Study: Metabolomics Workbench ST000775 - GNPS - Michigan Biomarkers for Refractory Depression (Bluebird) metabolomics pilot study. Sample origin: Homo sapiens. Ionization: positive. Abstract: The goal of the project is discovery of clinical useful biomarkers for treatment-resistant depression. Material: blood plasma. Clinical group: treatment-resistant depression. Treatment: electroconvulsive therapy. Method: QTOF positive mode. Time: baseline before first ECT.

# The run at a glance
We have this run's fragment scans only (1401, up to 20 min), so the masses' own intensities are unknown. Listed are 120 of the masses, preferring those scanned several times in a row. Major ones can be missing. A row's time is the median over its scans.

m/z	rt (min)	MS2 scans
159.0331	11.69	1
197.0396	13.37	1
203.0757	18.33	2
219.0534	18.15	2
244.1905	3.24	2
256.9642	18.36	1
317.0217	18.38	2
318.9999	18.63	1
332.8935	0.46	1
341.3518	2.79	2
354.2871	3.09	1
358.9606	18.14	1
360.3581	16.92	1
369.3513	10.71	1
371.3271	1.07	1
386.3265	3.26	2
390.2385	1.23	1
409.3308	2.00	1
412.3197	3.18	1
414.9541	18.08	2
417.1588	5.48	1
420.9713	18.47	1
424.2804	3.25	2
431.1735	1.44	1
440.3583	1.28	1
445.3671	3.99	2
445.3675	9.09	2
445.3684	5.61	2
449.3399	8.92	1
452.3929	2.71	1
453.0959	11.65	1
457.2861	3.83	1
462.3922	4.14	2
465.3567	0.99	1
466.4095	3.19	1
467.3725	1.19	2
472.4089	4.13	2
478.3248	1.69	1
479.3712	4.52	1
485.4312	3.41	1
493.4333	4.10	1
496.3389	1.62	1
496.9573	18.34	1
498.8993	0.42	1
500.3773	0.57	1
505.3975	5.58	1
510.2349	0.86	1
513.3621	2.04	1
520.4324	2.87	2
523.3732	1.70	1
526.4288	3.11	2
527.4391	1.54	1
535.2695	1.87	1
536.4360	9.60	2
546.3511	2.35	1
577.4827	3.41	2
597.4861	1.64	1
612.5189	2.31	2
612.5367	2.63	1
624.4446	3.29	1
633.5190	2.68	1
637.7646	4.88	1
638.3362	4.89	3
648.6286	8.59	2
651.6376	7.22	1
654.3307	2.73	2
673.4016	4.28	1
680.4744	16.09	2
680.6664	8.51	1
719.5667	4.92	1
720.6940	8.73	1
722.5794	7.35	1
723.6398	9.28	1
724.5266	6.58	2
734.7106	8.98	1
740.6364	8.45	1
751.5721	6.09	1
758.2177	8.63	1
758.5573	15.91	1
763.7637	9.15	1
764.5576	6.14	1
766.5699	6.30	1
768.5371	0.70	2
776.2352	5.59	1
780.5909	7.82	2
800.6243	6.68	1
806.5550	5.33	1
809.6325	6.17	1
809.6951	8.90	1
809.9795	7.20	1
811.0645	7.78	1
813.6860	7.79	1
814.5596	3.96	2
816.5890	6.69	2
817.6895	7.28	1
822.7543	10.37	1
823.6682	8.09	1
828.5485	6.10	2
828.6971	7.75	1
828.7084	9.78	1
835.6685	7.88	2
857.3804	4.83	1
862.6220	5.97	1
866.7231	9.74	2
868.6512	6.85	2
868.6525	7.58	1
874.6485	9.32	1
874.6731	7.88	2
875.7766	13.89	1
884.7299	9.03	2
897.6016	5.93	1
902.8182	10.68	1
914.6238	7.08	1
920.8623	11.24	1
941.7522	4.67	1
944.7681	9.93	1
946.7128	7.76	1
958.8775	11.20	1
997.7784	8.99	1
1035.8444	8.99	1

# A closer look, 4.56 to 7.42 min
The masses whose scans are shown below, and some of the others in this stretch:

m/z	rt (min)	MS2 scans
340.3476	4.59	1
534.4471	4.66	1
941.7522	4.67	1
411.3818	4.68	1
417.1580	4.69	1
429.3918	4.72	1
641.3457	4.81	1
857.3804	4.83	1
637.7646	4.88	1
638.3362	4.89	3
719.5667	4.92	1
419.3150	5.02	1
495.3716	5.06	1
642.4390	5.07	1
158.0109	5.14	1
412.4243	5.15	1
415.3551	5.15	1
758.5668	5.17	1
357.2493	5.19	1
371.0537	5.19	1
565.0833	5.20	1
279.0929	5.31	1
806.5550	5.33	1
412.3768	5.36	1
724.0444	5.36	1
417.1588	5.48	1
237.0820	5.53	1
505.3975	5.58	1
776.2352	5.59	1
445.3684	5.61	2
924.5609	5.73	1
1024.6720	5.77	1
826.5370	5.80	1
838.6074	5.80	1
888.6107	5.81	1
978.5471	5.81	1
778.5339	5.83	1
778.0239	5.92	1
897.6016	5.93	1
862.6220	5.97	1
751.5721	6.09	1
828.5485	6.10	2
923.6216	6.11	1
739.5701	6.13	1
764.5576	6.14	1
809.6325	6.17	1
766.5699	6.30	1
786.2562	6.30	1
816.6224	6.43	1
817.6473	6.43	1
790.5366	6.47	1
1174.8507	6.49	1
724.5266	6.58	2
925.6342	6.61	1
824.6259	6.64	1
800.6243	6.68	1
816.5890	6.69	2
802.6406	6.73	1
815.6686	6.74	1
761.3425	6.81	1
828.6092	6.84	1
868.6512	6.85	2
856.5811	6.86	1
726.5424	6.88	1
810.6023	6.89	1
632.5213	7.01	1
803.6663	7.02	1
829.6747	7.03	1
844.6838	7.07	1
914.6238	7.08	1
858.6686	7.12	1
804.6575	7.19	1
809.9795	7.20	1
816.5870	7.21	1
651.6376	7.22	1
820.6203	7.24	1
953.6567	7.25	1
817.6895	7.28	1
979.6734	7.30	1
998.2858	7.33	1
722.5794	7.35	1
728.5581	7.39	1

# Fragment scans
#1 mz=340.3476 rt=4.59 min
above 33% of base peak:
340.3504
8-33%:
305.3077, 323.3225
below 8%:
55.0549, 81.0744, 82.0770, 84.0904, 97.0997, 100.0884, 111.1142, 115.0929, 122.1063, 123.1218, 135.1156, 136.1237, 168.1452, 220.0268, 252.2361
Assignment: Tentative composition C22H44NO+. What was isolated is the M+2 isotope of that ion.

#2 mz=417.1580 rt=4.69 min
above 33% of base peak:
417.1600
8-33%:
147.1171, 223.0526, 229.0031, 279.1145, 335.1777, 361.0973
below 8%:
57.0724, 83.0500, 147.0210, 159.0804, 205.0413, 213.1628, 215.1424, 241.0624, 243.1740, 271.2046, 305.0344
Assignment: [M+H]+ of C19H30O6P2, probably CC(C)(C)c1ccc(OP2OCC3(COP(O)OC3)CO2)c(C(C)(C)C)c1. Class: Benzene and substituted derivatives.
Peaks: 83.0500: C5H7O+; 147.0210: C5H8O3P+; 147.1171: C11H15+; 159.0804: C11H11O+; 213.1628: C16H21+; 215.1424: C15H19O+; 223.0526: C11H12O3P+ (C8H19O3P lost); 229.0031: C5H11O6P2+ (C14H20 lost); 243.1740: C17H23O+ (C2H8O5P2 lost); 305.0344: C11H15O6P2+ (C8H16 lost); 335.1777: C19H28O3P+ (H3O3P lost); 361.0973: C15H23O6P2+ (C4H8 lost); 417.1600: C19H31O6P2+ precursor
Structure candidates for C19H30O6P2 [M+H]+, most likely first: CC(C)(C)c1ccc(OP2OCC3(COP(O)OC3)CO2)c(C(C)(C)C)c1 (0.79); other (0.21)

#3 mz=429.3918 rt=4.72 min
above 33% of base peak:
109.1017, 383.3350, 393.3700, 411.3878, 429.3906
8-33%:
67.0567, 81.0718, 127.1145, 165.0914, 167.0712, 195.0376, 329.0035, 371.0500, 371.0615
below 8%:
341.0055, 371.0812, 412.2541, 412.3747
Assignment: Neutral losses: 2 H2O to 393.3700. By mass alone: 109.1017 C8H13+.

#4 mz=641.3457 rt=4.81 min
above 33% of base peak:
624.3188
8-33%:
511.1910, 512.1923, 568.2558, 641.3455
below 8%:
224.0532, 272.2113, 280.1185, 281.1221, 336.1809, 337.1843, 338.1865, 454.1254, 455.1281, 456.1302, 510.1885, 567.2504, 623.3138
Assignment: Ranked ion formulas (unconfirmed): C39H46N4NaO3+, score 0.17; C35H49N2O9+, score 0.17; C35H50ClN4O5+, score 0.08. Neutral losses: NH3 to 624.3188.

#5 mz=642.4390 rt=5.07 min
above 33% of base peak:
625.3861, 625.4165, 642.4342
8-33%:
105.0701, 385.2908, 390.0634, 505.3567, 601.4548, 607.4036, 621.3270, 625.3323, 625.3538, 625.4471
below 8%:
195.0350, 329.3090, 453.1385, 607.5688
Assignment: Neutral losses: NH3 to 625.4165, H2O + NH3 to 607.4036. By mass alone: 105.0701 C8H9+.

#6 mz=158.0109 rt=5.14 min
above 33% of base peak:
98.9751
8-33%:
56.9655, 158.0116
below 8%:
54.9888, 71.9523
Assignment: Likely inorganic or metal-containing ion.

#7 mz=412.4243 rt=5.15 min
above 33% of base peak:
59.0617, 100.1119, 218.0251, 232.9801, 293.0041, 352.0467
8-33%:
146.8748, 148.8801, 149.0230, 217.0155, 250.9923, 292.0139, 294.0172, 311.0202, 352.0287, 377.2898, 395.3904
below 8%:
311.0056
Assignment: By mass alone: 100.1119 C6H14N+, 59.0617 C2H7N2+.

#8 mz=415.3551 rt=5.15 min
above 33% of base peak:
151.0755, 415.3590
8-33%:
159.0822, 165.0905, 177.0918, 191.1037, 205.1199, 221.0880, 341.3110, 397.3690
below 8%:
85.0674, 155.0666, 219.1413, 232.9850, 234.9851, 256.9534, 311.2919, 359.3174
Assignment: The ion is C28H47O2+. This scan alone may not settle the call.

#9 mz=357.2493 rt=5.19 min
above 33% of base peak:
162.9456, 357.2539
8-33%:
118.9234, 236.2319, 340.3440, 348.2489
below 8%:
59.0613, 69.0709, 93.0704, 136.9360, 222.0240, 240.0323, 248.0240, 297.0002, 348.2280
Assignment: By mass alone: 93.0704 C7H9+, 69.0709 C5H9+, 59.0613 C2H7N2+.

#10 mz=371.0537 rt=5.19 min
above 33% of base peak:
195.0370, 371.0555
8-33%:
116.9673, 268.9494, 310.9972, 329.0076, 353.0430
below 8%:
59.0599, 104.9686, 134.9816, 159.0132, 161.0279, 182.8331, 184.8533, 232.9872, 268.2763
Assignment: Likely metal adduct ion.

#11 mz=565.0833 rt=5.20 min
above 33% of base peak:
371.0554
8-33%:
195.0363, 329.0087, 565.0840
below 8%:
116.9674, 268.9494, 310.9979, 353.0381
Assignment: Ranked ion formulas (unconfirmed): C27H22N2O8PS+, score 0.13.

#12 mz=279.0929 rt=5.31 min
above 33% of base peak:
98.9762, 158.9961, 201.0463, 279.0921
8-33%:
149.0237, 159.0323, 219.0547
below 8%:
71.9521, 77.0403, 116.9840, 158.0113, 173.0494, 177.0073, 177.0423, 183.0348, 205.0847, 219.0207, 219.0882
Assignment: The ion is C18H16OP+. Some main peaks are unassigned, so the spectrum may be mixed.

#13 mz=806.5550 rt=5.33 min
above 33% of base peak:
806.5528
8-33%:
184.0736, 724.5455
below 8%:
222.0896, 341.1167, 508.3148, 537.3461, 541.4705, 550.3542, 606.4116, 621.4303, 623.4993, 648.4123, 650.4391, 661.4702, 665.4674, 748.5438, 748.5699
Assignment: Tentative composition C42H81NO11P+.
Peaks: 184.0736: C5H15NO4P+; 222.0896: C8H17NO4P+; 550.3542: C27H53NO8P+; 606.4116: C31H61NO8P+; 650.4391: C33H65NO9P+ (C9H16O2 lost); 724.5455: C38H79NO9P+ (C4H2O2 lost); 806.5528: C42H81NO11P+ precursor

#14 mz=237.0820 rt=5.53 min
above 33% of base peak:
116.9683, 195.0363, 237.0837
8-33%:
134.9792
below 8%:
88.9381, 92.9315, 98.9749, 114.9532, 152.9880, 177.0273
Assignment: Likely inorganic or metal-containing ion.

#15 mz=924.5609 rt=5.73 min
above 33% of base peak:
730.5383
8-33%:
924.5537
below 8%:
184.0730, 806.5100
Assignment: Tentative composition C47H84NNaO13P+. Another ion of the same compound would help confirm this.

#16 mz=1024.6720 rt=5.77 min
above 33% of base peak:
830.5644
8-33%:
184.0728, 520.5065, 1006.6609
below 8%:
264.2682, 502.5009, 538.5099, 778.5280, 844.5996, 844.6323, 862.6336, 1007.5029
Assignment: Likely formula C52H97NO18 ([M+H]+, ion C52H98NO18+). Class: Sphingolipids. This scan alone may not settle the call.
Peaks: 830.5644: C44H80NO13+ (C8H18O5 lost)
Structure candidates for C52H97NO18 [M+H]+, most likely first: CCCCCCCCCCCCCC=CC(O)C(COC1OC(CO)C(OC2OC(CO)C(OC3OC(CO)C(O)C(O)C3O)C(O)C2O)C(O)C1O)NC(=O)CCCCCCCCCCCCCCC (0.09); CCCCCCCCCCCCCCCCCCCCCCCCCCCC=CC(O)C(COC1OC(CO)C(OC2OC(CO)C(OC3OC(CO)C(O)C(O)C3O)C(O)C2O)C(O)C1O)NC(C)=O (0.06); iGb3Cer d18:0/16:1, CCCCCCC=CCCCCCCCC(=O)NC(COC1OC(CO)C(OC2OC(CO)C(O)C(OC3OC(CO)C(O)C(O)C3O)C2O)C(O)C1O)C(O)CCCCCCCCCCCCCCC (0.04); CCCCCCCCCCCCCC=CC(O)C(COC1OC(COC2OC(COC3OC(CO)C(O)C(O)C3O)C(O)C(O)C2O)C(O)C(O)C1O)NC(=O)CCCCCCCCCCCCCCC (0.03); other (0.78)

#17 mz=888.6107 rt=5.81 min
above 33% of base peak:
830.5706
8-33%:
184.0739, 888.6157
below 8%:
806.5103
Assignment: Tentative composition C51H87NO9P+.
Peaks: 184.0739: C5H15NO4P+; 830.5706: C48H81NO8P+ (C3H6O lost); 888.6157: C51H87NO9P+ precursor

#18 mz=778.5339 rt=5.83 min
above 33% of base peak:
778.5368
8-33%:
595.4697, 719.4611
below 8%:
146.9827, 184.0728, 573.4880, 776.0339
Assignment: Tentative composition C42H78NNaO8P+. Class: Glycerophospholipids.
Peaks: 146.9827: C2H5NaO4P+; 719.4611: C39H69NaO8P+ (C3H9N lost); 778.5368: C42H78NNaO8P+ precursor

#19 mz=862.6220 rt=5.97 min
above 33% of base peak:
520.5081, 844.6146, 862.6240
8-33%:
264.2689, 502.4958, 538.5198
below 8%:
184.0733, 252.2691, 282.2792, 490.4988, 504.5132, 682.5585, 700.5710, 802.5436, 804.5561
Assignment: A weak lead: Hex2Cer 34:1;O2, C46H87NO13, [M+H]+.
Peaks: 264.2689: C18H34N+; 502.4958: C34H64NO+; 520.5081: C34H66NO2+; 538.5198: C34H68NO3+; 682.5585: C40H76NO7+ (C6H12O6 lost); 844.6146: C46H86NO12+ (H2O lost); 862.6240: C46H88NO13+ precursor

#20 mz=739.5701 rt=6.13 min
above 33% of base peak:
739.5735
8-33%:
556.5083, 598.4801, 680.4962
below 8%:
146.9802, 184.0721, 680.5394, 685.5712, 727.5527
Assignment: Likely formula C40H81N2O6P ([M+Na]+, ion C40H81N2NaO6P+). Class: Sphingolipids.
Peaks: 680.4962: C37H72NNaO6P+ (C3H9N lost); 739.5735: C40H81N2NaO6P+ precursor

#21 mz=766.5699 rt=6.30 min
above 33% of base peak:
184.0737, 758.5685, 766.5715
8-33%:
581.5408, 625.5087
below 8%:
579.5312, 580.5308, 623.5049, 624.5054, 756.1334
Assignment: The ion is C44H81NO7P+.

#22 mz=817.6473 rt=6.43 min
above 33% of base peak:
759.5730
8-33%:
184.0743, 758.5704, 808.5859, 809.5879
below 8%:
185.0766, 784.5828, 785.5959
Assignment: Tentative composition C46H91NO8P+. What was isolated is the M+1 isotope of that ion.

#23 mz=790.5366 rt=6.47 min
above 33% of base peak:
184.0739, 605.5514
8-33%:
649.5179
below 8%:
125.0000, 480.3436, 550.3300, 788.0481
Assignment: Tentative composition C45H77NO8P+. Class: Glycerophospholipids.
Peaks: 184.0739: C5H15NO4P+; 550.3300: C30H49NO6P+; 605.5514: C39H73O4+ (C6H4NO4P lost)

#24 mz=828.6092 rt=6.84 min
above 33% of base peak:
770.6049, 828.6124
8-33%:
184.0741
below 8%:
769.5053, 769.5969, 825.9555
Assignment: Tentative composition C46H87NO9P+. Another ion of the same compound would help confirm this.
Peaks: 184.0741: C5H15NO4P+; 770.6049: C44H85NO7P+ (C2H2O2 lost); 828.6124: C46H87NO9P+ precursor

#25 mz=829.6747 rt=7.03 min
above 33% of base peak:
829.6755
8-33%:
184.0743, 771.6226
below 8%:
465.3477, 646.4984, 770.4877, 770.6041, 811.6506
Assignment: Likely formula C47H93N2O7P ([M+H]+, ion C47H94N2O7P+).
Peaks: 184.0743: C5H15NO4P+; 465.3477: C23H50N2O5P+; 771.6226: C45H88O7P+ (C2H6N2 lost); 829.6755: C47H94N2O7P+ precursor

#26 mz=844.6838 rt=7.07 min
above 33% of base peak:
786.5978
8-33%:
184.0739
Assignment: Likely formula C48H94NO8P ([M+H]+, ion C48H95NO8P+). Class: Glycerophospholipids.
Peaks: 184.0739: C5H15NO4P+; 786.5978: C44H85NO8P+ (C4H10 lost)

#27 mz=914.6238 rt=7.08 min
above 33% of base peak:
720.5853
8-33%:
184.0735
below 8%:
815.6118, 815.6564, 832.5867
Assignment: Tentative composition C51H90NNaO9P+. Another ion of the same compound would help confirm this.

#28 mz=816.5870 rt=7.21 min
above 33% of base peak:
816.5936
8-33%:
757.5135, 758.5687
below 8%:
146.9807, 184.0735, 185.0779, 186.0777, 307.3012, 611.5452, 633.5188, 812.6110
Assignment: Likely formula C46H84NO7P ([M+Na]+, ion C46H84NNaO7P+). Class: Glycerophospholipids.
Peaks: 757.5135: C43H75NaO7P+ (C3H9N lost); 816.5936: C46H84NNaO7P+ precursor

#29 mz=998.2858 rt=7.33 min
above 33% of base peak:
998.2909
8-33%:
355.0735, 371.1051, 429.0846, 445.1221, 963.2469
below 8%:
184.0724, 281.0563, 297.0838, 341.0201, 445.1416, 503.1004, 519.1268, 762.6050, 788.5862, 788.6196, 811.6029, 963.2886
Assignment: Likely siloxane background ion.

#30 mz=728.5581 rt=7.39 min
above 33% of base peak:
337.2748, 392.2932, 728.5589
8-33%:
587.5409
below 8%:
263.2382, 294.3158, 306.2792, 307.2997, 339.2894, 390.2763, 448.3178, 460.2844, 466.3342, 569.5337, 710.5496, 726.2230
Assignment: A weak lead: PE O-36:3, C41H78NO7P, [M+H]+.
Peaks: 294.3158: C20H40N+; 307.2997: C21H39O+; 337.2748: C21H37O3+; 339.2894: C21H39O3+; 460.2844: C23H43NO6P+; 587.5409: C39H71O3+ (C2H8NO4P lost); 710.5496: C41H77NO6P+ (H2O lost); 728.5589: C41H79NO7P+ precursor

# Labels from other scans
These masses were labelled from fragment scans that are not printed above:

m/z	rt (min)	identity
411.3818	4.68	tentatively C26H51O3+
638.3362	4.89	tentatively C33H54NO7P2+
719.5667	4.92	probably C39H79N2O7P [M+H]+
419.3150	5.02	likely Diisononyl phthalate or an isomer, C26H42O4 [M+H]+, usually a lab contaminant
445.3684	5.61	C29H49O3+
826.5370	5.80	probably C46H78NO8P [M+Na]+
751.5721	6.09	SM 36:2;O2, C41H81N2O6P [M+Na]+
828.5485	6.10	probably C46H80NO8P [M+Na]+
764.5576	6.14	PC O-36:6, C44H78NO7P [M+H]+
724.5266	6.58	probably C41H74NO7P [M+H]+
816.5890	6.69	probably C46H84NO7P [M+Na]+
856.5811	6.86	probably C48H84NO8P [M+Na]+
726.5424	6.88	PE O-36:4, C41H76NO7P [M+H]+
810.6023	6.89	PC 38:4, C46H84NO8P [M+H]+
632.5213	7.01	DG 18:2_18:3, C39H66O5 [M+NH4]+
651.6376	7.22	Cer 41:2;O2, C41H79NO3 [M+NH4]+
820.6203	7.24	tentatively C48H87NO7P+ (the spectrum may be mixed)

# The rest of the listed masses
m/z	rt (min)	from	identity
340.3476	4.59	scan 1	perhaps an isotope peak of C22H44NO+
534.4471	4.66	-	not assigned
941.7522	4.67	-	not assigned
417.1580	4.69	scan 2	likely CC(C)(C)c1ccc(OP2OCC3(COP(O)OC3)CO2)c(C(C)(C)C)c1, C19H30O6P2 [M+H]+, usually a lab contaminant
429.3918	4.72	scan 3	not assigned
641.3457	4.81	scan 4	not assigned
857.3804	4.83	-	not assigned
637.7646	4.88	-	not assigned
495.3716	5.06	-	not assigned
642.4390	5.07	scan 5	not assigned
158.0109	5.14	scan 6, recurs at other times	probably an inorganic or metal-containing ion (perhaps background, or a peak's tail)
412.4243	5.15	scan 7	not assigned
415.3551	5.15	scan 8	probably C28H47O2+
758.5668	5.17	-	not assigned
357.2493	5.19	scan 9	not assigned
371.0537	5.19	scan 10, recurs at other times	probably a metal adduct ion (perhaps background, or a peak's tail)
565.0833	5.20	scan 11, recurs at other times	not assigned (perhaps background, or a peak's tail)
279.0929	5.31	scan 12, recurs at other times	probably C18H16OP+ (the spectrum may be mixed) (perhaps background, or a peak's tail)
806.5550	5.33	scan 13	tentatively C42H81NO11P+
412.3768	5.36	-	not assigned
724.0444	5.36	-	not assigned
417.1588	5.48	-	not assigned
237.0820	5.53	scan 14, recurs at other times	probably an inorganic or metal-containing ion (perhaps background, or a peak's tail)
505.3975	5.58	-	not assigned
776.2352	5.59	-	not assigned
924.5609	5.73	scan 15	tentatively C47H84NNaO13P+
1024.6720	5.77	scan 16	probably C52H97NO18 [M+H]+
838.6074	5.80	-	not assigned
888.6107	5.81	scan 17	tentatively C51H87NO9P+
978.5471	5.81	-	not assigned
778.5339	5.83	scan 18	tentatively C42H78NNaO8P+
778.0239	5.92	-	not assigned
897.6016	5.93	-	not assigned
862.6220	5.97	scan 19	tentatively Hex2Cer 34:1;O2, C46H87NO13 [M+H]+
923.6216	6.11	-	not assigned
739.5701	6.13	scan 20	probably C40H81N2O6P [M+Na]+
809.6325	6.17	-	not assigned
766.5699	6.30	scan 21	probably C44H81NO7P+
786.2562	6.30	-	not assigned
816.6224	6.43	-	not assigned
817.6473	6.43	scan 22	perhaps an isotope peak of C46H91NO8P+
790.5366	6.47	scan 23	tentatively C45H77NO8P+
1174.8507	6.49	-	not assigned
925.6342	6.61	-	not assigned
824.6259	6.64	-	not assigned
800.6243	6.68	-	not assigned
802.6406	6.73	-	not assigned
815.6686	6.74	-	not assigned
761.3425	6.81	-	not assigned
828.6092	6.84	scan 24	tentatively C46H87NO9P+
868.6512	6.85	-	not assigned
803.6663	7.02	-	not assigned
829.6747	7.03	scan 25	probably C47H93N2O7P [M+H]+
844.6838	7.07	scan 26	probably C48H94NO8P [M+H]+
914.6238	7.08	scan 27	tentatively C51H90NNaO9P+
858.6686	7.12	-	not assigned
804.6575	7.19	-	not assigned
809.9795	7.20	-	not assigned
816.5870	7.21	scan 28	probably C46H84NO7P [M+Na]+
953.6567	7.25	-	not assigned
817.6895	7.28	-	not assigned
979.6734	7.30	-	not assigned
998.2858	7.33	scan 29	probably a siloxane background ion
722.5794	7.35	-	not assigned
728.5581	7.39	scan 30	tentatively PE O-36:3, C41H78NO7P [M+H]+